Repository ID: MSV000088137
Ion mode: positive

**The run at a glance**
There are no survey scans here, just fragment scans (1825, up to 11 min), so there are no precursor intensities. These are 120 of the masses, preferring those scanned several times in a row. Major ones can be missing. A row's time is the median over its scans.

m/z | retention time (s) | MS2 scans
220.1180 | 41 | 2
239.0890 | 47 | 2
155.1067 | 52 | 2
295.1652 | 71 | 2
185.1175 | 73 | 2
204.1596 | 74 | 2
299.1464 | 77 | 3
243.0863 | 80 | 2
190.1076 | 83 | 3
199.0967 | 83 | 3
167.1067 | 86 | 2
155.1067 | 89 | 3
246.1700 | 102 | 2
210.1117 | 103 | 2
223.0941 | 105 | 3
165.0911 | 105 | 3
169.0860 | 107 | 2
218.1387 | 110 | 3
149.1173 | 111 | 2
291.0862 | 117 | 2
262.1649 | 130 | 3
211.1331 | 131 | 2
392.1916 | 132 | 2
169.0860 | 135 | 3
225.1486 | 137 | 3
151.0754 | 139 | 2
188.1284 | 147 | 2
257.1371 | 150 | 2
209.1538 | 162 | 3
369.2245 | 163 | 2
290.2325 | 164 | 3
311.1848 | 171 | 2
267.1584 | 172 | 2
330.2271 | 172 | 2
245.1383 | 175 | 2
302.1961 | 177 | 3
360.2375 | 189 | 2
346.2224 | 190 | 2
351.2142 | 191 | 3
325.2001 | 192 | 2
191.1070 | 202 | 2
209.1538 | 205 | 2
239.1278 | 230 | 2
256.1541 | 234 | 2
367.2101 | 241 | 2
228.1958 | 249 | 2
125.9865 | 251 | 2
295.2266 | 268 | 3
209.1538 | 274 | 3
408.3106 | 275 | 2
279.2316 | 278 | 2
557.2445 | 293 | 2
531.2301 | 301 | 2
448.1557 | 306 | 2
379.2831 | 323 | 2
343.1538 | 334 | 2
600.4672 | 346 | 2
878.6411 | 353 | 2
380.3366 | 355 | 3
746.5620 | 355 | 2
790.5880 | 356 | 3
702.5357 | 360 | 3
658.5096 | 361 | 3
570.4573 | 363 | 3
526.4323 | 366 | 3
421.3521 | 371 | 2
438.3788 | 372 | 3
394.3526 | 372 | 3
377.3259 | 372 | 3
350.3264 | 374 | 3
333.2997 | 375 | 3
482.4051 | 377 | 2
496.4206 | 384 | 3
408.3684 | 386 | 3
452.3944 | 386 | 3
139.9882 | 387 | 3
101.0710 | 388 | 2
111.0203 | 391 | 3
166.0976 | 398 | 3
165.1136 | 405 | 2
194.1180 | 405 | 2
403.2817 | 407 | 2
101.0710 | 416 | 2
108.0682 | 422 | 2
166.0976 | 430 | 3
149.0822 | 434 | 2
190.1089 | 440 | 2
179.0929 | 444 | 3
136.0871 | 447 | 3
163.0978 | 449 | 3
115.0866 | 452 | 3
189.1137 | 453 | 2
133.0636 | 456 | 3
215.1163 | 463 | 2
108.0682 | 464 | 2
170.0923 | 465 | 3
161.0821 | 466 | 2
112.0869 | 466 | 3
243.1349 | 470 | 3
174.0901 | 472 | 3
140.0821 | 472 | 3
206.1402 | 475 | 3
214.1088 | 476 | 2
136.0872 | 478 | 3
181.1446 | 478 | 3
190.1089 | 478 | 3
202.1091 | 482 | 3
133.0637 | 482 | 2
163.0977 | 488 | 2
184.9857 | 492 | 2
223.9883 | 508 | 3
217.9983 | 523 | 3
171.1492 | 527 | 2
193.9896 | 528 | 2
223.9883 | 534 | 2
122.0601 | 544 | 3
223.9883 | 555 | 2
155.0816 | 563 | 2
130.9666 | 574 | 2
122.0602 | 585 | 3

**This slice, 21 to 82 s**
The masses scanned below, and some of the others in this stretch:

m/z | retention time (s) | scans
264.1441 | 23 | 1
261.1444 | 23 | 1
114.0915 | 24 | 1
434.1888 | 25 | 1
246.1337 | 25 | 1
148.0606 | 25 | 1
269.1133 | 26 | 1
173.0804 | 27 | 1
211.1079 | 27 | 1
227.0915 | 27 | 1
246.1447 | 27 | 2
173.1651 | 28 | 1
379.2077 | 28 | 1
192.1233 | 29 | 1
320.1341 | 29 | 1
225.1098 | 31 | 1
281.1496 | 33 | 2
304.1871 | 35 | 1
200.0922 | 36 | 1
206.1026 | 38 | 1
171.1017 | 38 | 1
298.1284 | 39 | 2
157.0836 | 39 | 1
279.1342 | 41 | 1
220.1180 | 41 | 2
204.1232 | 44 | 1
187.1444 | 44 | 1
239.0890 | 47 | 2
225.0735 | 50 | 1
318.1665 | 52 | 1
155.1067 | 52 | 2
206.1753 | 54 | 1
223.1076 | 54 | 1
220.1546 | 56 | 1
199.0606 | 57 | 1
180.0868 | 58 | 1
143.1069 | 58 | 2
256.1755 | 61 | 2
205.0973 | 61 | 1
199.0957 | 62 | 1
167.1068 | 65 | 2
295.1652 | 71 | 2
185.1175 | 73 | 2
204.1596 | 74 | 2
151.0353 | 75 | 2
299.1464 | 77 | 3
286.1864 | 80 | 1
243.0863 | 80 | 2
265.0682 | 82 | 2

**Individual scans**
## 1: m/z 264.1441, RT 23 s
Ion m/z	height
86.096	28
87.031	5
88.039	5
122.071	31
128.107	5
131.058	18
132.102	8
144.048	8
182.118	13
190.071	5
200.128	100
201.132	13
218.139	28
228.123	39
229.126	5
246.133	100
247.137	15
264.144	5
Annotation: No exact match. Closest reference: a known compound, CC(C)CC(NC(C=O)C(O)C(O)C(O)CO)C(=O)O ([M+H]+ 294.1547), shifted by -30.0106 (-CH2O). So [M+H]+ of C11H21NO6. The formula is firmer than the structure.
Annotated peaks: 86.096 = C5H12N+ (loss of C6H10O6) | 88.039 = C3H6NO2+ (loss of C8H16O4) | 128.107 = C7H14NO+ (loss of C4H8O5) | 132.102 = C6H14NO2+ (loss of C5H8O4) | 182.118 = C10H16NO2+ | 190.071 = C7H12NO5+ (loss of C4H10O) | 200.128 = C10H18NO3+ (loss of CH2O2 + H2O) | 218.139 = C10H20NO4+ (loss of CH2O2) | 228.123 = C11H18NO4+ (loss of 2 H2O) | 246.133 = C11H20NO5+ (loss of H2O) | 264.144 = C11H22NO6+ precursor

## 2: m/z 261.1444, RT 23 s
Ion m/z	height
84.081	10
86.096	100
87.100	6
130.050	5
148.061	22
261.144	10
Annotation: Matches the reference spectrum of Leu-Glu. Formula C11H20N2O5, ion [M+H]+, structure CC(C)CC(N)C(=O)NC(CCC(=O)O)C(=O)O. Stereochemistry is not determined.
Annotated peaks: 84.081 = C5H10N+ (loss of C6H11NO5) | 86.096 = C5H12N+ (loss of C6H9NO5) | 130.050 = C5H8NO3+ (loss of C6H13NO2) | 148.061 = C5H10NO4+ (loss of C6H11NO) | 261.144 = C11H21N2O5+ precursor

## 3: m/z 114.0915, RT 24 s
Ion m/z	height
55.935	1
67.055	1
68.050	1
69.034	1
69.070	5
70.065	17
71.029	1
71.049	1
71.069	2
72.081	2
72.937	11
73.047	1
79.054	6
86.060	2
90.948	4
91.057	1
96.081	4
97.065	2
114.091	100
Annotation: Ion formula C6H12NO+; adduct and structure open.
Annotated peaks: 67.055 = C5H7+ (loss of CH5NO) | 68.050 = C4H6N+ (loss of C2H6O) | 69.034 = C4H5O+ (loss of C2H7N) | 69.070 = C5H9+ (loss of CH3NO) | 70.065 = C4H8N+ (loss of C2H4O) | 71.049 = C4H7O+ (loss of C2H5N) | 72.081 = C4H10N+ (loss of C2H2O) | 79.054 = C6H7+ (loss of H2O + NH3) | 86.060 = C4H8NO+ (loss of C2H4) | 96.081 = C6H10N+ (loss of H2O) | 97.065 = C6H9O+ (loss of NH3) | 114.091 = C6H12NO+ precursor

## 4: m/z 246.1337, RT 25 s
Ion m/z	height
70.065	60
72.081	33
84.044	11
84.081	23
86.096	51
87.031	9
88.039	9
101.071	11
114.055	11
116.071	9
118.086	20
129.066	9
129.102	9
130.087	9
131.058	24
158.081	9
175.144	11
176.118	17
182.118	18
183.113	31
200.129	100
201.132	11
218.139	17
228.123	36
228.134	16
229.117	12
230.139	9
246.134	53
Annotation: Appears at about the same time as scan 1, and together they fit one molecule, C11H21NO6, as [M+H]+ there and [M+H-H2O]+ here. So this ion is probably C11H20NO5+.
Annotated peaks: 70.065 = C4H8N+ (loss of C7H12O5) | 72.081 = C4H10N+ (loss of C7H10O5) | 84.044 = C4H6NO+ (loss of C7H14O4) | 84.081 = C5H10N+ (loss of C6H10O5) | 86.096 = C5H12N+ (loss of C6H8O5) | 88.039 = C3H6NO2+ (loss of C8H14O3) | 114.055 = C5H8NO2+ (loss of C6H12O3) | 116.071 = C5H10NO2+ (loss of C6H10O3) | 118.086 = C5H12NO2+ (loss of C6H8O3) | 130.087 = C6H12NO2+ (loss of C5H8O3) | 158.081 = C7H12NO3+ (loss of C4H8O2) | 182.118 = C10H16NO2+ (loss of CH2O2 + H2O) | 200.129 = C10H18NO3+ (loss of CH2O2) | 218.139 = C10H20NO4+ (loss of CO) | 228.123 = C11H18NO4+ (loss of H2O) | 246.134 = C11H20NO5+ precursor

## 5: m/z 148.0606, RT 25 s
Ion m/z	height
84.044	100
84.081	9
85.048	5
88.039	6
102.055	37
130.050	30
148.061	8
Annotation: Neutral formula C5H9NO4 ([M+H]+); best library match glutamic acid, SMILES NC(CCC(=O)O)C(=O)O.
Annotated peaks: 84.044 = C4H6NO+ (loss of CH2O2 + H2O) | 102.055 = C4H8NO2+ (loss of CH2O2) | 130.050 = C5H8NO3+ (loss of H2O) | 148.061 = C5H10NO4+ precursor

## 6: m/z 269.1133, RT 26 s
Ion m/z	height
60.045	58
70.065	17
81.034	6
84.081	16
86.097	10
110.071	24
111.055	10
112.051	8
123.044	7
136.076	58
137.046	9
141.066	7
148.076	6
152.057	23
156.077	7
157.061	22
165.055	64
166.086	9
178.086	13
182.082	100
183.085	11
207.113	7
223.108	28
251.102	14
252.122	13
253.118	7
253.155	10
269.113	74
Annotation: Formula C12H16N2O5, ion [M+H]+. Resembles Ser-Tyr (NC(CO)C(=O)NC(Cc1ccc(O)cc1)C(=O)O) but not peak for peak; possibly an isomer.
Annotated peaks: 60.045 = C2H6NO+ | 123.044 = C7H7O2+ (loss of C5H10N2O3) | 136.076 = C8H10NO+ (loss of C4H7NO4) | 165.055 = C9H9O3+ (loss of C3H8N2O2) | 178.086 = C10H12NO2+ (loss of C2H5NO3) | 182.082 = C9H12NO3+ (loss of C3H5NO2) | 223.108 = C11H15N2O3+ (loss of CH2O2) | 251.102 = C12H15N2O4+ (loss of H2O) | 269.113 = C12H17N2O5+ precursor

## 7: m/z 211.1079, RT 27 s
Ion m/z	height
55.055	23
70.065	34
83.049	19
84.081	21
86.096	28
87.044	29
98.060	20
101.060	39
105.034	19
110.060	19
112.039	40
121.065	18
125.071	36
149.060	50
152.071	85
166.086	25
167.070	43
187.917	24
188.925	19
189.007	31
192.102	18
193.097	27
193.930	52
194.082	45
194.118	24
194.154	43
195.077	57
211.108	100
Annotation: Ion formula C10H15N2O3+; adduct and structure open.
Annotated peaks: 55.055 = C4H7+ (loss of C6H8N2O3) | 70.065 = C4H8N+ (loss of C6H7NO3) | 83.049 = C5H7O+ (loss of C5H8N2O2) | 84.081 = C5H10N+ (loss of C5H5NO3) | 86.096 = C5H12N+ (loss of C5H3NO3) | 87.044 = C4H7O2+ (loss of C6H8N2O) | 98.060 = C5H8NO+ (loss of C5H7NO2) | 101.060 = C5H9O2+ (loss of C5H6N2O) | 105.034 = C7H5O+ (loss of C3H10N2O2) | 110.060 = C6H8NO+ (loss of C4H7NO2) | 112.039 = C5H6NO2+ (loss of C5H9NO) | 121.065 = C8H9O+ (loss of C2H6N2O2) | 125.071 = C6H9N2O+ (loss of C4H6O2) | 149.060 = C9H9O2+ (loss of CH6N2O) | 152.071 = C8H10NO2+ (loss of C2H5NO) | 166.086 = C9H12NO2+ (loss of CH3NO) | 167.070 = C9H11O3+ (loss of CH4N2) | 193.097 = C10H13N2O2+ (loss of H2O) | 194.082 = C10H12NO3+ (loss of NH3) | 195.077 = C9H11N2O3+ (loss of CH4) | 211.108 = C10H15N2O3+ precursor

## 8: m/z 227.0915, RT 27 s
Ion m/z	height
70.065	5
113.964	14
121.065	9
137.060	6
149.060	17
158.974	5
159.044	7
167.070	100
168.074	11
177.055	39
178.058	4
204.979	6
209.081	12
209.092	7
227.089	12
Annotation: Likely formula C11H14O5 ([M+H]+, ion C11H15O5+).
Annotated peaks: 121.065 = C8H9O+ (loss of C3H6O4) | 137.060 = C8H9O2+ (loss of C3H6O3) | 149.060 = C9H9O2+ (loss of C2H6O3) | 159.044 = C10H7O2+ | 167.070 = C9H11O3+ (loss of C2H4O2) | 177.055 = C10H9O3+ | 209.081 = C11H13O4+ (loss of H2O) | 227.089 = C11H15O5+ precursor

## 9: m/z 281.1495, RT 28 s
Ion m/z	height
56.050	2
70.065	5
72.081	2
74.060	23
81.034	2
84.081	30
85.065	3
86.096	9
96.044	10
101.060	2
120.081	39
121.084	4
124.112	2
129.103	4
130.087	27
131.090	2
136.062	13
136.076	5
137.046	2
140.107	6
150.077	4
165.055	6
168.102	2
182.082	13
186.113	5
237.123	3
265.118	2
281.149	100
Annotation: Best ion formula, uncertain: C14H21N2O4+.
Annotated peaks: 56.050 = C3H6N+ | 70.065 = C4H8N+ | 72.081 = C4H10N+ | 74.060 = C3H8NO+ | 81.034 = C5H5O+ | 84.081 = C5H10N+ (loss of C9H11NO4) | 85.065 = C5H9O+ (loss of C9H12N2O3) | 86.096 = C5H12N+ (loss of C9H9NO4) | 96.044 = C5H6NO+ (loss of C9H15NO3) | 101.060 = C5H9O2+ (loss of C9H12N2O2) | 120.081 = C8H10N+ (loss of C6H11NO4) | 124.112 = C8H14N+ (loss of C6H7NO4) | 129.103 = C6H13N2O+ (loss of C8H8O3) | 130.087 = C6H12NO2+ (loss of C8H9NO2) | 136.076 = C8H10NO+ (loss of C6H11NO3) | 140.107 = C8H14NO+ (loss of C6H7NO3) | 165.055 = C9H9O3+ (loss of C5H12N2O) | 168.102 = C9H14NO2+ (loss of C5H7NO2) | 182.082 = C9H12NO3+ (loss of C5H9NO) | 186.113 = C9H16NO3+ (loss of C5H5NO) | 237.123 = C12H17N2O3+ (loss of C2H4O) | 265.118 = C13H17N2O4+ (loss of CH4) | 281.149 = C14H21N2O4+ precursor

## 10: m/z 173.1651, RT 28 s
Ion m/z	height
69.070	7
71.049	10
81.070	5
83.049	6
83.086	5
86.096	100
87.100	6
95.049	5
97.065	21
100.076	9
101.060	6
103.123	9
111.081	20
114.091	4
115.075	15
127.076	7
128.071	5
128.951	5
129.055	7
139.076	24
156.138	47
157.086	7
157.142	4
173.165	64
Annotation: Likely formula C9H20N2O ([M+H]+, ion C9H21N2O+).
Annotated peaks: 69.070 = C5H9+ (loss of C4H12N2O) | 71.049 = C4H7O+ (loss of C5H14N2) | 81.070 = C6H9+ | 83.049 = C5H7O+ | 83.086 = C6H11+ (loss of C3H10N2O) | 86.096 = C5H12N+ (loss of C4H9NO) | 95.049 = C6H7O+ | 100.076 = C5H10NO+ (loss of C4H11N) | 103.123 = C5H15N2+ (loss of C4H6O) | 114.091 = C6H12NO+ (loss of C3H9N) | 156.138 = C9H18NO+ (loss of NH3) | 173.165 = C9H21N2O+ precursor

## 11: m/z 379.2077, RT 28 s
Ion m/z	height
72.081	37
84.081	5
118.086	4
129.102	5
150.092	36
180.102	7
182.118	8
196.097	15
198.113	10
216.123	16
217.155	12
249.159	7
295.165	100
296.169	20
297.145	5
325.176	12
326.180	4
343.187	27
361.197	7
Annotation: Likely formula C16H30N2O8 ([M+H]+, ion C16H31N2O8+).
Annotated peaks: 72.081 = C4H10N+ | 84.081 = C5H10N+ | 118.086 = C5H12NO2+ | 129.102 = C6H13N2O+ | 150.092 = C9H12NO+ | 180.102 = C10H14NO2+ | 182.118 = C10H16NO2+ (loss of C6H15NO6) | 196.097 = C10H14NO3+ | 198.113 = C10H16NO3+ (loss of C6H15NO5) | 216.123 = C10H18NO4+ (loss of C6H13NO4) | 217.155 = C10H21N2O3+ (loss of C6H10O5) | 249.159 = C14H21N2O2+ | 295.165 = C15H23N2O4+ | 297.145 = C14H21N2O5+ | 325.176 = C16H25N2O5+ (loss of 3 H2O) | 343.187 = C16H27N2O6+ (loss of 2 H2O) | 361.197 = C16H29N2O7+ (loss of H2O)
Structure candidates for C16H30N2O8 [M+H]+, most likely first: CC(C)C(NC(=O)C(NCC(=O)C(O)C(O)C(O)CO)C(C)C)C(=O)O (in silico): 12% | CC(C)C(NC(=O)C(NCC1(O)OC(CO)C(O)C1O)C(C)C)C(=O)O (in silico): 4% | not listed: 84%

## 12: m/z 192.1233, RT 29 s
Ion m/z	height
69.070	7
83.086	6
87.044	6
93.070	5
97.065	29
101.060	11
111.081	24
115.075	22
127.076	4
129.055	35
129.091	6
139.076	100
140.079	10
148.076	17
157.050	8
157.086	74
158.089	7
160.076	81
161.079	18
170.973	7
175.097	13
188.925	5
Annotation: Likely formula C8H14O4 ([M+NH4]+, ion C8H18NO4+).
Annotated peaks: 69.070 = C5H9+ (loss of C3H9NO4) | 83.086 = C6H11+ (loss of C2H7NO4) | 87.044 = C4H7O2+ (loss of C4H11NO2) | 93.070 = C7H9+ | 97.065 = C6H9O+ | 101.060 = C5H9O2+ (loss of C3H9NO2) | 111.081 = C7H11O+ | 115.075 = C6H11O2+ (loss of C2H7NO2) | 127.076 = C7H11O2+ | 129.055 = C6H9O3+ | 129.091 = C7H13O2+ (loss of CH5NO2) | 139.076 = C8H11O2+ (loss of 2 H2O + NH3) | 157.086 = C8H13O3+ (loss of H2O + NH3) | 175.097 = C8H15O4+ (loss of NH3)

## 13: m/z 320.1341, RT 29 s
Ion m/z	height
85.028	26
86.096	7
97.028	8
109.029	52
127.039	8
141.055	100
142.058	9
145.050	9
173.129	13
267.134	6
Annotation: Likely formula C13H18O8 ([M+NH4]+, ion C13H22NO8+). Class: Organooxygen compounds.
Annotated peaks: 85.028 = C4H5O2+ | 97.028 = C5H5O2+ | 109.029 = C6H5O2+ | 127.039 = C6H7O3+ (loss of C7H15NO5) | 141.055 = C7H9O3+ (loss of C6H13NO5) | 145.050 = C6H9O4+ (loss of C7H13NO4)
Structure candidates for C13H18O8 [M+NH4]+, most likely first: Methoxybenzenediol + O-Hex, COc1cc(O)ccc1OC1OC(CO)C(O)C(O)C1O: 26% | COc1cc(O)cc(OC2OC(CO)C(O)C(O)C2O)c1: 13% | Tachioside, COc1cc(OC2OC(CO)C(O)C(O)C2O)ccc1O: 12% | COc1ccc(O)c(OC2OC(CO)C(O)C(O)C2O)c1: 7% | COc1c(O)cccc1OC1OC(CO)C(O)C(O)C1O: 6% | not listed: 36%

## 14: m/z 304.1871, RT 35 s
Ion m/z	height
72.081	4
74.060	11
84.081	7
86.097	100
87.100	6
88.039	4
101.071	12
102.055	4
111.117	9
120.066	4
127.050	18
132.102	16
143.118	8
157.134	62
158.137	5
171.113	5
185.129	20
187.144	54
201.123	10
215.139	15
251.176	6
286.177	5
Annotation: Likely formula C13H25N3O5 ([M+H]+, ion C13H26N3O5+).
Annotated peaks: 72.081 = C4H10N+ | 74.060 = C3H8NO+ | 84.081 = C5H10N+ | 86.097 = C5H12N+ | 88.039 = C3H6NO2+ | 101.071 = C4H9N2O+ | 102.055 = C4H8NO2+ | 111.117 = C8H15+ (loss of C5H11N3O5) | 120.066 = C4H10NO3+ (loss of C9H16N2O2) | 127.050 = C5H7N2O2+ (loss of C8H19NO3) | 132.102 = C6H14NO2+ (loss of C7H12N2O3) | 143.118 = C7H15N2O+ (loss of C6H11NO4) | 157.134 = C8H17N2O+ (loss of C5H9NO4) | 171.113 = C8H15N2O2+ (loss of C5H11NO3) | 185.129 = C9H17N2O2+ (loss of C4H9NO3) | 187.144 = C9H19N2O2+ (loss of C4H7NO3) | 201.123 = C9H17N2O3+ (loss of C4H9NO2) | 215.139 = C10H19N2O3+ (loss of C3H7NO2) | 286.177 = C13H24N3O4+ (loss of H2O)
Structure candidates for C13H25N3O5 [M+H]+, most likely first: Ile-Ala-Thr, CCC(C)C(N)C(=O)NC(C)C(=O)NC(C(=O)O)C(C)O: 23% | Ile-Thr-Ala, CCC(C)C(N)C(=O)NC(C(=O)NC(C)C(=O)O)C(C)O: 4% | not listed: 73%

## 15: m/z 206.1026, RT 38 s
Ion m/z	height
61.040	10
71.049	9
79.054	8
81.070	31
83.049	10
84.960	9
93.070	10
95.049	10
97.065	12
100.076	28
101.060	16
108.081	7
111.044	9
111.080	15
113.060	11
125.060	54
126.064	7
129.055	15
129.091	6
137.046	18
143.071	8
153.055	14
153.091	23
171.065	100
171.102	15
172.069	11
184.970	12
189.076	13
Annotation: Ion formula C8H16NO5+; adduct and structure open.
Annotated peaks: 71.049 = C4H7O+ (loss of C4H9NO4) | 79.054 = C6H7+ | 81.070 = C6H9+ (loss of C2H7NO5) | 83.049 = C5H7O+ (loss of C3H9NO4) | 93.070 = C7H9+ | 95.049 = C6H7O+ | 97.065 = C6H9O+ (loss of C2H7NO4) | 101.060 = C5H9O2+ (loss of C3H7NO3) | 111.044 = C6H7O2+ | 111.080 = C7H11O+ (loss of CH5NO4) | 113.060 = C6H9O2+ (loss of C2H7NO3) | 125.060 = C7H9O2+ | 129.055 = C6H9O3+ (loss of C2H7NO2) | 129.091 = C7H13O2+ (loss of CH3NO3) | 143.071 = C7H11O3+ (loss of CH5NO2) | 153.055 = C8H9O3+ (loss of 2 H2O + NH3) | 171.065 = C8H11O4+ (loss of H2O + NH3) | 189.076 = C8H13O5+ (loss of NH3)

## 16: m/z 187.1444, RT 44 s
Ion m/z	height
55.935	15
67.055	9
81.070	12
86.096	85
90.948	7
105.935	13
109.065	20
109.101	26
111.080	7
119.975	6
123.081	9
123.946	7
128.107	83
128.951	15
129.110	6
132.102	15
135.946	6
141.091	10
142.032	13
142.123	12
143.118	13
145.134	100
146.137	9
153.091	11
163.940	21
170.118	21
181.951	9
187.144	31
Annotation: Ion formula C9H19N2O2+; adduct and structure open.
Annotated peaks: 67.055 = C5H7+ (loss of C4H12N2O2) | 81.070 = C6H9+ (loss of C3H10N2O2) | 86.096 = C5H12N+ (loss of C4H7NO2) | 109.065 = C7H9O+ | 109.101 = C8H13+ (loss of CH6N2O2) | 111.080 = C7H11O+ (loss of C2H8N2O) | 123.081 = C8H11O+ | 128.107 = C7H14NO+ (loss of C2H5NO) | 132.102 = C6H14NO2+ (loss of C3H5N) | 141.091 = C8H13O2+ (loss of CH6N2) | 142.123 = C8H16NO+ (loss of CH3NO) | 143.118 = C7H15N2O+ (loss of C2H4O) | 145.134 = C7H17N2O+ (loss of C2H2O) | 170.118 = C9H16NO2+ (loss of NH3) | 187.144 = C9H19N2O2+ precursor

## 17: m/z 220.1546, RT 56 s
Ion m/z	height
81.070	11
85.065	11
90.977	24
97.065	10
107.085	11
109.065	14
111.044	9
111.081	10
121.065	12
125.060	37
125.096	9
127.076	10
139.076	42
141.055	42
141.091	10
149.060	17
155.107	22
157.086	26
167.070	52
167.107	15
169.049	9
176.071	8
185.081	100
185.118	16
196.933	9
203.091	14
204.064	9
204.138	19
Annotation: Likely formula C10H18O4 ([M+NH4]+, ion C10H22NO4+). Some main peaks are unassigned, so the spectrum may be mixed.

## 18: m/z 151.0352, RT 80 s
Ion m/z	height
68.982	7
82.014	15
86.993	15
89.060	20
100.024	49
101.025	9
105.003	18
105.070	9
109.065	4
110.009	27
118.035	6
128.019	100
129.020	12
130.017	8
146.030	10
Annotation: Probably not a sample metabolite as such: magnesium adduct ion, MgC5H7N2O2+.

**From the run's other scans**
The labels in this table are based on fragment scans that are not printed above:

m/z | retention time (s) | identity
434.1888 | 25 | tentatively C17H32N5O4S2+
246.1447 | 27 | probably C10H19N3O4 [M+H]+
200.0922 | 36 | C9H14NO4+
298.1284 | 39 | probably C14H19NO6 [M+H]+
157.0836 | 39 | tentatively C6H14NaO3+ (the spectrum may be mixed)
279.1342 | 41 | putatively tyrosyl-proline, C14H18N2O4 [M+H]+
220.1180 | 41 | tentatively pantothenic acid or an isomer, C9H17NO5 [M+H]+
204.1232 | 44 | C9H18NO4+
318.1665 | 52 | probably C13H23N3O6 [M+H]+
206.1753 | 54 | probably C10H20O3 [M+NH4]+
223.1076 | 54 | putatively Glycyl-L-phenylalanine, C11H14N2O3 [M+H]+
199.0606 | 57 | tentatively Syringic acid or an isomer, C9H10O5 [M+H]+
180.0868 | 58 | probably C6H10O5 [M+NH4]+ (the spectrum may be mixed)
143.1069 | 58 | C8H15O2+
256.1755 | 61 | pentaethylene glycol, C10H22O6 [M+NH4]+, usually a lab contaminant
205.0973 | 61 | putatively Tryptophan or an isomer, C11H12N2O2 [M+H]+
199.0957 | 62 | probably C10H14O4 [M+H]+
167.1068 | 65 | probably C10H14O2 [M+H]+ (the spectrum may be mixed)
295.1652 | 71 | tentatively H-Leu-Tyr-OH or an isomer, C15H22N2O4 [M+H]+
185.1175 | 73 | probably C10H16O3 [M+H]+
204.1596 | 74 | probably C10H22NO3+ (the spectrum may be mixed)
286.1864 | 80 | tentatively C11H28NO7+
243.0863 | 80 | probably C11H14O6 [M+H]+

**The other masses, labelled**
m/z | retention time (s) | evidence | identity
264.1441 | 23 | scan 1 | probably C11H21NO6 [M+H]+
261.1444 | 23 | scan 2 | putatively Leu-Glu or an isomer, C11H20N2O5 [M+H]+
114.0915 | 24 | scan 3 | C6H12NO+
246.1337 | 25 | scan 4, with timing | probably [M+H-H2O]+ of the molecule that gives 264.1441 (C11H21NO6)
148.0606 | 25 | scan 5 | putatively glutamic acid, C5H9NO4 [M+H]+
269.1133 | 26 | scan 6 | tentatively Ser-Tyr or an isomer, C12H16N2O5 [M+H]+
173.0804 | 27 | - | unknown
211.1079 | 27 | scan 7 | C10H15N2O3+
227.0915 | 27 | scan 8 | probably C11H14O5 [M+H]+
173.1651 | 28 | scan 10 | probably C9H20N2O [M+H]+
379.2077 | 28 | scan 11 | probably C16H30N2O8 [M+H]+
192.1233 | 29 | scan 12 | probably C8H14O4 [M+NH4]+
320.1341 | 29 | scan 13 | probably C13H18O8 [M+NH4]+
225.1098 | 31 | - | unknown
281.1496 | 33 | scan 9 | tentatively C14H21N2O4+
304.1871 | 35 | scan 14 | probably C13H25N3O5 [M+H]+
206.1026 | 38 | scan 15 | C8H16NO5+
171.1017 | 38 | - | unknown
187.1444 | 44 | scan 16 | C9H19N2O2+
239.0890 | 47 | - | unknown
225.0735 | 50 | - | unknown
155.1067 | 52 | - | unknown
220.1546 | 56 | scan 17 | probably C10H18O4 [M+NH4]+ (the spectrum may be mixed)
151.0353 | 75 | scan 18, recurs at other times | probably a magnesium adduct ion (perhaps background, or a peak's tail)
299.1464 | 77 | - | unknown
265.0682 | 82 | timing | probably [M+Na]+ of the molecule that gives 243.0863 (C11H14O6)

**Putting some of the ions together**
- At 23 s, 2 masses probably come from one molecule, C11H21NO6: 264.1441 [M+H]+ and 246.1337 [M+H-H2O]+.
- At 80 s, 2 masses probably come from one molecule, C11H14O6: 243.0863 [M+H]+ and 265.0682 [M+Na]+.